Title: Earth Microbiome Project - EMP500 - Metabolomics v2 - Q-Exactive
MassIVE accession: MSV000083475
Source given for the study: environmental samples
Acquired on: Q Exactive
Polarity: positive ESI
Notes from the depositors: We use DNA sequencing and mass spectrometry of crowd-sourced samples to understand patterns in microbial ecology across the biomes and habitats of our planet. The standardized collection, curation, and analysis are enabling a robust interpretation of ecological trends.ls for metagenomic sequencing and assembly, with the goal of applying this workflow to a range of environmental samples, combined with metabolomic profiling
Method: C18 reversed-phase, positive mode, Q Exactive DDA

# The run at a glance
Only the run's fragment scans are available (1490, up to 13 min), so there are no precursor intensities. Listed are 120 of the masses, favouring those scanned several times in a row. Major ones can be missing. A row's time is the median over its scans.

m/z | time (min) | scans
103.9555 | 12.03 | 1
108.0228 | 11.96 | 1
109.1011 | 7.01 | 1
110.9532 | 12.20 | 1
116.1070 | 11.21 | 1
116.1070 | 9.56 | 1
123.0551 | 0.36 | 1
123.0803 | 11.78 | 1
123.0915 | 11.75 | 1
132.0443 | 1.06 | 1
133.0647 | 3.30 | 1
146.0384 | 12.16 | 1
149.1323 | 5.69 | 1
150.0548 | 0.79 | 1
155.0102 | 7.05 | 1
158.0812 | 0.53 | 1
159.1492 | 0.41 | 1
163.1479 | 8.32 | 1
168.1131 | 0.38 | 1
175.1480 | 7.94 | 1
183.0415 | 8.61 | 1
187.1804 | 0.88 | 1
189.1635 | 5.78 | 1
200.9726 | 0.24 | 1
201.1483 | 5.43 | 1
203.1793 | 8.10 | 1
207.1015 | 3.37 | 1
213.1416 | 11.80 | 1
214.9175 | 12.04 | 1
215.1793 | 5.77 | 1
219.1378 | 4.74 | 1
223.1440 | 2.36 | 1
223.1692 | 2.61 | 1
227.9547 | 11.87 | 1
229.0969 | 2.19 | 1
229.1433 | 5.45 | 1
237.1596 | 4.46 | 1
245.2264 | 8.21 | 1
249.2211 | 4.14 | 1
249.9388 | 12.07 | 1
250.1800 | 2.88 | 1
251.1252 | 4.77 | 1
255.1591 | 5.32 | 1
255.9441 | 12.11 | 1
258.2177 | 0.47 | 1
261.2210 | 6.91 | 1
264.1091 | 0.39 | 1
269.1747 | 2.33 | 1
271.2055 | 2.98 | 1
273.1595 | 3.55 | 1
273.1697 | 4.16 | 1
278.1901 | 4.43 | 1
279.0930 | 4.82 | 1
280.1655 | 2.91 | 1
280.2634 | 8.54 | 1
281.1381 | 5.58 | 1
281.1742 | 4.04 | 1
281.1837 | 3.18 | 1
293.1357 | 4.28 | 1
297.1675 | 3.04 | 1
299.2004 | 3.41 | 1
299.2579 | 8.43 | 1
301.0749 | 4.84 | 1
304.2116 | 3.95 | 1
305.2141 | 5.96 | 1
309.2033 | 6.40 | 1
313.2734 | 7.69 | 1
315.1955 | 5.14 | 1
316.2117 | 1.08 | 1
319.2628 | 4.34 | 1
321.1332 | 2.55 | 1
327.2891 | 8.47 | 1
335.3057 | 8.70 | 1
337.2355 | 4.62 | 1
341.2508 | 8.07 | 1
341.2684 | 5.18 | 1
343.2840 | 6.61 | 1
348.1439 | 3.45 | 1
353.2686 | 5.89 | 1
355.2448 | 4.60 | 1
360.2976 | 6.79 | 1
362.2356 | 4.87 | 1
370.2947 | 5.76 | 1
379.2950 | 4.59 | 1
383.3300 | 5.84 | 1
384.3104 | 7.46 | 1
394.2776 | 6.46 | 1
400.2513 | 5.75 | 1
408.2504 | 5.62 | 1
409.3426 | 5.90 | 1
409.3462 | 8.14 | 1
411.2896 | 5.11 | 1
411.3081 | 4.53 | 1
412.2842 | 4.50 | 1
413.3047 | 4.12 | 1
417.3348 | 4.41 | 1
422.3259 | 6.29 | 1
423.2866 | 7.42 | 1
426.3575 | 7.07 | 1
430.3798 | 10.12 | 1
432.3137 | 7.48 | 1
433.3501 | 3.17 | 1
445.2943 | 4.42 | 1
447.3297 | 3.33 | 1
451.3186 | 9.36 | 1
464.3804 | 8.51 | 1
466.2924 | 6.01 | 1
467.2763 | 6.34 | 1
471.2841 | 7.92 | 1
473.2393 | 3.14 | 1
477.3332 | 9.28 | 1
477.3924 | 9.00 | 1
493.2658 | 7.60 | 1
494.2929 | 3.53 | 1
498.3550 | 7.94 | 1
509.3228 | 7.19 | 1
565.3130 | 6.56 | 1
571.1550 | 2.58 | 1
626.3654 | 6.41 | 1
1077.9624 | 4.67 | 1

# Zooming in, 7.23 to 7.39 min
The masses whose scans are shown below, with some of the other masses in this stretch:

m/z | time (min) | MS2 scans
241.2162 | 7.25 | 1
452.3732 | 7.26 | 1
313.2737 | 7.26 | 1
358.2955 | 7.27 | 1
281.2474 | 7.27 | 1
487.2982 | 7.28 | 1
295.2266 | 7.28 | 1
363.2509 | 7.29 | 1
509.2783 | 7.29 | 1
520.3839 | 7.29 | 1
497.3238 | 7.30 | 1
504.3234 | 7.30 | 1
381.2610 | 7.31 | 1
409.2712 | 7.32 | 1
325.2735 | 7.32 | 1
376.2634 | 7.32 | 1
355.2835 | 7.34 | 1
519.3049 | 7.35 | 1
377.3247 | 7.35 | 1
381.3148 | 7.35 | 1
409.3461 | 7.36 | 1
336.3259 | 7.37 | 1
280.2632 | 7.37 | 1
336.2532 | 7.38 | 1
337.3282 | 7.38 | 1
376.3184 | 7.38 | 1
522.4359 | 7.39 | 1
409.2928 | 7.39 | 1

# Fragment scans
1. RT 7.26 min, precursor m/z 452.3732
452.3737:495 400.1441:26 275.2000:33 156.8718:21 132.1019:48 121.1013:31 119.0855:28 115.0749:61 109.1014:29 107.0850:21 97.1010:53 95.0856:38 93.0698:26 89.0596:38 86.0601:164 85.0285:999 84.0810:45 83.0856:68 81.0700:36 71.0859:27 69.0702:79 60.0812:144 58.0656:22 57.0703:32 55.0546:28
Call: The ion is C27H50NO4+. Confidence 1.00. Class: Fatty Acyls.
Annotated peaks:
452.3737 C27H50NO4+ (precursor)
132.1019 C6H14NO2+
115.0749 C6H11O2+
97.1010 C7H13+
86.0601 C4H8NO+
85.0285 C4H5O2+
84.0810 C5H10N+
83.0856 C6H11+
69.0702 C5H9+
60.0812 C3H10N+

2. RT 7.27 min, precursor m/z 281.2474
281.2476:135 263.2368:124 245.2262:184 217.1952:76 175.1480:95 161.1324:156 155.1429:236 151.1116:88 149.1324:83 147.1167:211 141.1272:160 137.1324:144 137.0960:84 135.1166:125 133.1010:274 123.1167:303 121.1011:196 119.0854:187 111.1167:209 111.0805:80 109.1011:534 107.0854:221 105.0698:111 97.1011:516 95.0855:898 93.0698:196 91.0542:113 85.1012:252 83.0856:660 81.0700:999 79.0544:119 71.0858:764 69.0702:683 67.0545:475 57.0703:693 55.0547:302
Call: The ion is C18H33O2+. Confidence 1.00. Class: Fatty Acyls.
Annotated peaks:
281.2476 C18H33O2+ (precursor)
263.2368 C18H31O+ loss of H2O
245.2262 C18H29+ loss of 2 H2O
217.1952 C16H25+
155.1429 C10H19O+
151.1116 C10H15O+
149.1324 C11H17+
147.1167 C11H15+
141.1272 C9H17O+
137.1324 C10H17+
137.0960 C9H13O+
135.1166 C10H15+
133.1010 C10H13+
123.1167 C9H15+
119.0854 C9H11+
111.1167 C8H15+
111.0805 C7H11O+
109.1011 C8H13+
107.0854 C8H11+
105.0698 C8H9+
97.1011 C7H13+
95.0855 C7H11+
93.0698 C7H9+
91.0542 C7H7+
85.1012 C6H13+
83.0856 C6H11+
81.0700 C6H9+
79.0544 C6H7+
71.0858 C5H11+
69.0702 C5H9+
67.0545 C5H7+
57.0703 C4H9+
55.0547 C4H7+

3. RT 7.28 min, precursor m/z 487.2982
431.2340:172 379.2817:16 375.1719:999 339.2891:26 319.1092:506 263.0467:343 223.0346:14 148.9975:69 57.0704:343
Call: Tentatively CC(C)(C)c1cc2c(c(C(C)(C)C)c1)OP(=O)(O)Oc1c(cc(C(C)(C)C)cc1C(C)(C)C)C2 (C29H43O4P, [M+H]+). Confidence 0.53.
Structure candidates for C29H43O4P [M+H]+, most likely first:
CC(C)(C)c1cc2c(c(C(C)(C)C)c1)OP(=O)(O)Oc1c(cc(C(C)(C)C)cc1C(C)(C)C)C2 (53%)
CC(C)(C)c1ccc2c(C(C)(C)C)c1Cc1c(C(C)(C)C)ccc(c1C(C)(C)C)OP(=O)(O)O2 (4%)
COP1(=O)Oc2c(cc(C(C)(C)C)cc2C(C)(C)C)-c2cc(C(C)(C)C)cc(C(C)(C)C)c2O1 (4%)
CC(C)(C)c1cc2c(c(C(C)(C)C)c1)Cc1c(cc(C(C)(C)C)cc1C(C)(C)C)OP(=O)(O)O2 (4%)
other (35%)
Annotated peaks:
431.2340 C25H36O4P+ loss of C4H8
375.1719 C21H28O4P+
319.1092 C17H20O4P+
263.0467 C13H12O4P+
57.0704 C4H9+

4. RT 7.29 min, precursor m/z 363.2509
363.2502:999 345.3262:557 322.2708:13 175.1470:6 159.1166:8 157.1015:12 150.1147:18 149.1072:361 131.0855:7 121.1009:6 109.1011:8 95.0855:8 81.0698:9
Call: Best ion formula, uncertain: C20H36NaO4+. A better scan would help confirm this.

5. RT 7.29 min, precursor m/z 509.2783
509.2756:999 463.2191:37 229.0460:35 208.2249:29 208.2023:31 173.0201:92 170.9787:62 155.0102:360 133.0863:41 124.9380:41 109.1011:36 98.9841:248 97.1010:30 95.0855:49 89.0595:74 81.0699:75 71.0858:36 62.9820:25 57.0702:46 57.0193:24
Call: Elutes with scan 3, and the two masses fit one molecule, C29H43O4P, as [M+H]+ there and [M+Na]+ here. Without that clue: Fragments with one fitting formula: 133.0863 C6H13O3+, 109.1011 C8H13+, 97.1010 C7H13+, 95.0855 C7H11+, 89.0595 C4H9O2+, 81.0699 C6H9+, 71.0858 C5H11+, 57.0702 C4H9+. Commonly read as 89.0595 (polyethylene glycol unit), though other structures fit. No formula scored well. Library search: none.

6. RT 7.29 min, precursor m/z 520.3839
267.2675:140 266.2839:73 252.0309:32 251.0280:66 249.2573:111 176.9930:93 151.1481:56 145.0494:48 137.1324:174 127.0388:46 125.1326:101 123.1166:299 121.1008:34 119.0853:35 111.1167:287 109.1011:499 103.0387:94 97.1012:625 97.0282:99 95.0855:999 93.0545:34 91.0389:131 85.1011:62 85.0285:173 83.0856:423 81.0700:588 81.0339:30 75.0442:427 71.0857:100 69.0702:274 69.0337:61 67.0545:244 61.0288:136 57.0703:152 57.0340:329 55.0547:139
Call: Formula candidates: C27H54NO8+, score 0.76. Under C27H54NO8+: fragment formulas: 267.2675 C18H35O+, 266.2839 C18H36N+, 249.2573 C18H33+, 151.1481 C11H19+, 145.0494 C6H9O4+, 137.1324 C10H17+, 127.0388 C6H7O3+, 125.1326 C9H17+, 123.1166 C9H15+, 111.1167 C8H15+, 109.1011 C8H13+, 103.0387 C4H7O3+, 97.1012 C7H13+, 97.0282 C5H5O2+, 95.0855 C7H11+, 91.0389 C3H7O3+, 85.1011 C6H13+, 85.0285 C4H5O2+, 83.0856 C6H11+, 81.0700 C6H9+, 75.0442 C3H7O2+, 71.0857 C5H11+, 69.0702 C5H9+, 69.0337 C4H5O+, 67.0545 C5H7+, 61.0288 C2H5O2+, 57.0703 C4H9+, 57.0340 C3H5O+, 55.0547 C4H7+. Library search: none.

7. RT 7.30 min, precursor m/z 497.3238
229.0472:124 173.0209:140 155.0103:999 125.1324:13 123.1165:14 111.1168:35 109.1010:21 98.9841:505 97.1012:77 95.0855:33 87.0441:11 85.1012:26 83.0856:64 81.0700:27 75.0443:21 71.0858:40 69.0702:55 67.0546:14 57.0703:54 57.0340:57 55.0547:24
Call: Lipid LPG O-18:1 (C24H49O8P, [M+H]+); chains and positions are not fixed. Confidence 0.95.
Annotated peaks:
229.0472 C6H14O7P+
173.0209 C3H10O6P+
155.0103 C3H8O5P+
98.9841 H4O4P+
97.1012 C7H13+
83.0856 C6H11+
71.0858 C5H11+
69.0702 C5H9+
57.0703 C4H9+
57.0340 C3H5O+

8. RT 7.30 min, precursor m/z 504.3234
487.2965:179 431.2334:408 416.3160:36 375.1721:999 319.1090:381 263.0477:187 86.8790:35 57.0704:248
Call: Appears at about the same time as scan 3, and the two masses fit one molecule, C29H43O4P, as [M+H]+ there and [M+NH4]+ here. Tentatively CC(C)(C)c1cc2c(c(C(C)(C)C)c1)OP(=O)(O)Oc1c(cc(C(C)(C)C)cc1C(C)(C)C)C2 (C29H43O4P, [M+NH4]+). Confidence 0.63.
Structure candidates for C29H43O4P [M+NH4]+, most likely first:
CC(C)(C)c1cc2c(c(C(C)(C)C)c1)OP(=O)(O)Oc1c(cc(C(C)(C)C)cc1C(C)(C)C)C2 (63%)
other (37%)
Annotated peaks:
487.2965 C29H44O4P+ loss of NH3
431.2334 C25H36O4P+ loss of C4H11N
375.1721 C21H28O4P+
319.1090 C17H20O4P+
57.0704 C4H9+

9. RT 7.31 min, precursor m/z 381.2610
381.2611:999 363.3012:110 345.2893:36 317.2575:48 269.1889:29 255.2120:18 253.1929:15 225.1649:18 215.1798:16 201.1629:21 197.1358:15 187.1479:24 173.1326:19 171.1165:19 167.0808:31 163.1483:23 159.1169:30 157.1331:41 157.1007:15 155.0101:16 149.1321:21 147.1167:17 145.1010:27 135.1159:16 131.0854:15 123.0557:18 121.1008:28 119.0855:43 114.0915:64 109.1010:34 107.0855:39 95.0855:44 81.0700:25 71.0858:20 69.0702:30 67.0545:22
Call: Best ion formula, uncertain: C20H38NaO5+. This ion alone may not settle the call. Confidence 0.83.
Annotated peaks:
381.2611 C20H38NaO5+ (precursor)
201.1629 C15H21+
187.1479 C14H19+
173.1326 C13H17+
171.1165 C13H15+
163.1483 C12H19+
159.1169 C12H15+
157.1007 C12H13+
149.1321 C11H17+
147.1167 C11H15+
145.1010 C11H13+
135.1159 C10H15+
131.0854 C10H11+
119.0855 C9H11+
109.1010 C8H13+
107.0855 C8H11+
95.0855 C7H11+
81.0700 C6H9+
71.0858 C5H11+
69.0702 C5H9+
67.0545 C5H7+

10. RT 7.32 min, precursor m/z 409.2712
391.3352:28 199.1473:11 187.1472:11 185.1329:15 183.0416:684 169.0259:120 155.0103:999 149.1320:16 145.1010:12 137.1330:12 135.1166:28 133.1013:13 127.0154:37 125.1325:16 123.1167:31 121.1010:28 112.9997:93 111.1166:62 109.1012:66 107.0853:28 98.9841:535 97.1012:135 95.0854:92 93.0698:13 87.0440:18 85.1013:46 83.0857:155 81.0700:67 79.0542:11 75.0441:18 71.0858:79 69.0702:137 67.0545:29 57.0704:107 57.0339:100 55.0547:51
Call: Best ion formula, uncertain: C20H42O6P+. Confidence 0.82.
Annotated peaks:
183.0416 C5H12O5P+
169.0259 C4H10O5P+
155.0103 C3H8O5P+
112.9997 CH6O4P+
111.1166 C8H15+
109.1012 C8H13+
98.9841 H4O4P+
97.1012 C7H13+
95.0854 C7H11+
85.1013 C6H13+
83.0857 C6H11+
81.0700 C6H9+
71.0858 C5H11+
69.0702 C5H9+
57.0704 C4H9+
57.0339 C3H5O+
55.0547 C4H7+

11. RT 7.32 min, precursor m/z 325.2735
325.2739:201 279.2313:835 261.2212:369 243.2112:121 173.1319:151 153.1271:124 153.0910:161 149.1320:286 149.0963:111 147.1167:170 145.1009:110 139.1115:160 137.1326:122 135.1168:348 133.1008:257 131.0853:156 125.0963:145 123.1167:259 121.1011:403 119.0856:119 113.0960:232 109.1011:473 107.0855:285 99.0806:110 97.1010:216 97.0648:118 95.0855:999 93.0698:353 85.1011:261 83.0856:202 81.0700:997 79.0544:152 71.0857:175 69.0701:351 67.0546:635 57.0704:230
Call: Ion C20H37O3+, likely [M+H]+ of C20H36O3; structure open. Confidence 0.92. Class: Fatty Acyls.
Annotated peaks:
325.2739 C20H37O3+ (precursor)
279.2313 C18H31O2+ loss of C2H6O
261.2212 C18H29O+
243.2112 C18H27+
173.1319 C13H17+
153.1271 C10H17O+
153.0910 C9H13O2+
149.1320 C11H17+
149.0963 C10H13O+
147.1167 C11H15+
145.1009 C11H13+
139.1115 C9H15O+
137.1326 C10H17+
135.1168 C10H15+
133.1008 C10H13+
131.0853 C10H11+
125.0963 C8H13O+
123.1167 C9H15+
119.0856 C9H11+
113.0960 C7H13O+
109.1011 C8H13+
107.0855 C8H11+
99.0806 C6H11O+
97.1010 C7H13+
97.0648 C6H9O+
95.0855 C7H11+
93.0698 C7H9+
85.1011 C6H13+
83.0856 C6H11+
81.0700 C6H9+
79.0544 C6H7+
71.0857 C5H11+
69.0701 C5H9+
67.0546 C5H7+
57.0704 C4H9+

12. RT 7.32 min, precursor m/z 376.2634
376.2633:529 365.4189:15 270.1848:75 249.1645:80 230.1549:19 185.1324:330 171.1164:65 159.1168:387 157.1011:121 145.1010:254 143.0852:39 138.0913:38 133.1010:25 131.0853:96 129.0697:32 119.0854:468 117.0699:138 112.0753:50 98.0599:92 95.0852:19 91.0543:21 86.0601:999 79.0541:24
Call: Best ion formula, uncertain: C26H34NO+. Confidence 0.58.
Annotated peaks:
376.2633 C26H34NO+ (precursor)
270.1848 C18H24NO+
249.1645 C19H21+
185.1324 C14H17+
171.1164 C13H15+
159.1168 C12H15+
157.1011 C12H13+
145.1010 C11H13+
131.0853 C10H11+
119.0854 C9H11+
117.0699 C9H9+
112.0753 C6H10NO+
98.0599 C5H8NO+
86.0601 C4H8NO+

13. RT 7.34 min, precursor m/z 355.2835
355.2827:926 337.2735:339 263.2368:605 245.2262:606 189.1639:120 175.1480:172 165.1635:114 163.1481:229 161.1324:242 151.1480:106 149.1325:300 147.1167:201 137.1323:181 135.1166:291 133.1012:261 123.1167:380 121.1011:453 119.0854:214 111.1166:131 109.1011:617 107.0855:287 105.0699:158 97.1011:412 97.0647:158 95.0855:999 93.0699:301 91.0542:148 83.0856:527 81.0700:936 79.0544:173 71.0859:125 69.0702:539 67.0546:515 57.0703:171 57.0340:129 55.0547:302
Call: Ion C21H39O4+, likely [M+H]+ of C21H38O4; structure open. Confidence 0.97.
Annotated peaks:
355.2827 C21H39O4+ (precursor)
337.2735 C21H37O3+ loss of H2O
263.2368 C18H31O+ loss of C3H8O3
245.2262 C18H29+
189.1639 C14H21+
175.1480 C13H19+
165.1635 C12H21+
163.1481 C12H19+
161.1324 C12H17+
151.1480 C11H19+
149.1325 C11H17+
147.1167 C11H15+
137.1323 C10H17+
135.1166 C10H15+
133.1012 C10H13+
123.1167 C9H15+
119.0854 C9H11+
111.1166 C8H15+
109.1011 C8H13+
107.0855 C8H11+
105.0699 C8H9+
97.1011 C7H13+
97.0647 C6H9O+
95.0855 C7H11+
93.0699 C7H9+
91.0542 C7H7+
83.0856 C6H11+
81.0700 C6H9+
79.0544 C6H7+
71.0859 C5H11+
69.0702 C5H9+
67.0546 C5H7+
57.0703 C4H9+
57.0340 C3H5O+
55.0547 C4H7+

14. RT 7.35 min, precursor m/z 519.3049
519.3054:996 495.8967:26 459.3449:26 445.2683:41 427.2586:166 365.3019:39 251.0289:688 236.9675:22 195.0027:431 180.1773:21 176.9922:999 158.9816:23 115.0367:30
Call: Comes out with scan 7, and together they fit one molecule, C24H49O8P, as [M+H]+ there and [M+Na]+ here. Tentatively the lipid LPG O-18:1 (C24H49O8P, [M+Na]+). Confidence 0.53.
Annotated peaks:
519.3054 C24H49NaO8P+ (precursor)
445.2683 C21H43NaO6P+ loss of C3H6O2
427.2586 C21H41NaO5P+ loss of C3H8O3
251.0289 C6H13NaO7P+
195.0027 C3H9NaO6P+
176.9922 C3H7NaO5P+

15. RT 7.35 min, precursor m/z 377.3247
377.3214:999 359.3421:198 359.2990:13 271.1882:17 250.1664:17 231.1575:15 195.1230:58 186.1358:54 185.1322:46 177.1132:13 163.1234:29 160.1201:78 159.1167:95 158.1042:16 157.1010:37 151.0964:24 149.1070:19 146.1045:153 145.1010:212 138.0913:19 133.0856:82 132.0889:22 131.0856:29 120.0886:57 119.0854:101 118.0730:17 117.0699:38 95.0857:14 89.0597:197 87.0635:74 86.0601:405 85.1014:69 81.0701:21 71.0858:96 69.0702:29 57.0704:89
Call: Fragments with one fitting formula: 159.1167 C12H15+, 157.1010 C12H13+, 151.0964 C6H15O4+, 145.1010 C11H13+, 133.0856 C6H13O3+, 131.0856 C10H11+, 119.0854 C9H11+, 117.0699 C9H9+, 89.0597 C4H9O2+, 86.0601 C4H8NO+, 85.1014 C6H13+, 81.0701 C6H9+, 71.0858 C5H11+, 69.0702 C5H9+. Commonly read as 133.0856 (polyethylene glycol unit), 89.0597 (polyethylene glycol unit), though other structures fit. No formula scored well. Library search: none.

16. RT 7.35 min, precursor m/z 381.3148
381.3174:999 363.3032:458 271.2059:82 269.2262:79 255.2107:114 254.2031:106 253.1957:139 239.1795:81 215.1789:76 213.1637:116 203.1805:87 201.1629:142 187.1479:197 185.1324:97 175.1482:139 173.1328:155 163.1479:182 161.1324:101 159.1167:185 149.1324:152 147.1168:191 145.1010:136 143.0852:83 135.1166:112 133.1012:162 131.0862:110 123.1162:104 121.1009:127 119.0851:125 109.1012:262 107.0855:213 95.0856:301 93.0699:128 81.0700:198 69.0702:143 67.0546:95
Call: Best ion formula, uncertain: C27H41O+. Confidence 0.78. Class: Steroids and steroid derivatives.
Structure candidates, most likely first:
3-hydroxy-5-cholestenoic acid, CC(CCCC(C)C1CCC2C3CC=C4CC(O)CCC4(C)C3CCC12C)C(=O)O as [M+H-2H2O]+ (7%)
epoxy-7alpha-hydroxycholesterol, CC(CCC1OC1(C)C)C1CCC2C3C(O)C=C4CC(O)CCC4(C)C3CCC12C as [M+H-2H2O]+ (6%)
Secalciferol, C=C1CCC(O)CC1=CC=C1CCCC2(C)C1CCC2C(C)CCC(O)C(C)(C)O as [M+H-2H2O]+ (6%)
CC(C=CC1CC1C)C1CCC2C3=CC=C4CC(O)CCC4(C)C3CCC21C as [M+H]+ (4%)
other (77%)
Annotated peaks:
381.3174 C27H41O+ (precursor)
271.2059 C19H27O+
269.2262 C20H29+
255.2107 C19H27+
254.2031 C19H26+•
253.1957 C19H25+
239.1795 C18H23+
215.1789 C16H23+
213.1637 C16H21+
201.1629 C15H21+
187.1479 C14H19+
185.1324 C14H17+
175.1482 C13H19+
173.1328 C13H17+
163.1479 C12H19+
161.1324 C12H17+
159.1167 C12H15+
149.1324 C11H17+
147.1168 C11H15+
145.1010 C11H13+
143.0852 C11H11+
135.1166 C10H15+
133.1012 C10H13+
131.0862 C10H11+
123.1162 C9H15+
119.0851 C9H11+
109.1012 C8H13+
107.0855 C8H11+
95.0856 C7H11+
93.0699 C7H9+
81.0700 C6H9+
69.0702 C5H9+
67.0546 C5H7+

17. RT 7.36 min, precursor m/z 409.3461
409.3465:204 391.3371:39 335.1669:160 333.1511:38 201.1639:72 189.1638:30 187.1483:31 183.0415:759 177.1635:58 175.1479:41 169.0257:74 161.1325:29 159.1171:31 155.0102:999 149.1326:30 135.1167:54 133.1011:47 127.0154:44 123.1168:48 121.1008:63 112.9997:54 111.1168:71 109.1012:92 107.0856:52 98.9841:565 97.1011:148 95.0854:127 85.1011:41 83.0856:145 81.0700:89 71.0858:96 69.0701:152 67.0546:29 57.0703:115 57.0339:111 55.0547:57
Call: Best ion formula, uncertain: C29H45O+. Some main peaks are unassigned, so the spectrum may be mixed.

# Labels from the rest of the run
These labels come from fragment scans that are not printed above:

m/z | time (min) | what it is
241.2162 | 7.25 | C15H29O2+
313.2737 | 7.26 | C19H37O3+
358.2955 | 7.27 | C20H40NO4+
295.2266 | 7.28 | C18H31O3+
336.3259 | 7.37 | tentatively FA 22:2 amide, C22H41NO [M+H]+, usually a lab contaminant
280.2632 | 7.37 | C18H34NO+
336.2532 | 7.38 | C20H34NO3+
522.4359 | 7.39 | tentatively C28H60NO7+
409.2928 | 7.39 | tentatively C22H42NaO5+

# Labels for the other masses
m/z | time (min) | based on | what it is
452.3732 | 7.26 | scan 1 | C27H50NO4+
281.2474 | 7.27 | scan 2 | C18H33O2+
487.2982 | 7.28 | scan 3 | tentatively CC(C)(C)c1cc2c(c(C(C)(C)C)c1)OP(=O)(O)Oc1c(cc(C(C)(C)C)cc1C(C)(C)C)C2, C29H43O4P [M+H]+, usually a lab contaminant
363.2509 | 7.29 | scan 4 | tentatively C20H36NaO4+
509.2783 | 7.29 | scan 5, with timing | probably [M+Na]+ of the molecule that gives 487.2982 (C29H43O4P), usually a lab contaminant
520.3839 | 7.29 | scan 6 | unknown
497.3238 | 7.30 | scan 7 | LPG O-18:1, C24H49O8P [M+H]+
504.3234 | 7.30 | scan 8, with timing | probably [M+NH4]+ of the molecule that gives 487.2982 (C29H43O4P), usually a lab contaminant
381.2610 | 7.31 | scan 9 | tentatively C20H38NaO5+
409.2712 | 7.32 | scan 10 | tentatively C20H42O6P+
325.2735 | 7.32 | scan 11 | probably C20H36O3 [M+H]+
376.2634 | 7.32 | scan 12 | tentatively C26H34NO+
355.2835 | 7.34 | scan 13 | probably C21H38O4 [M+H]+
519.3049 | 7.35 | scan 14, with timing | probably [M+Na]+ of the molecule that gives 497.3238 (LPG O-18:1)
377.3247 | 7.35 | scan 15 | unknown
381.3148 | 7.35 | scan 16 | tentatively C27H41O+
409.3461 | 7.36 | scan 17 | tentatively C29H45O+ (the spectrum may be mixed)
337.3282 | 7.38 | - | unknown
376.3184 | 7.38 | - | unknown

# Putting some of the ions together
- At 7.28 min, 3 masses probably come from one molecule, tentatively CC(C)(C)c1cc2c(c(C(C)(C)C)c1)OP(=O)(O)Oc1c(cc(C(C)(C)C)cc1C(C)(C)C)C2 (C29H43O4P), usually a lab contaminant: 487.2982 [M+H]+, 509.2783 [M+Na]+ and 504.3234 [M+NH4]+.
- At 7.30 min, 2 masses probably come from one molecule, LPG O-18:1 (C24H49O8P): 497.3238 [M+H]+ and 519.3049 [M+Na]+.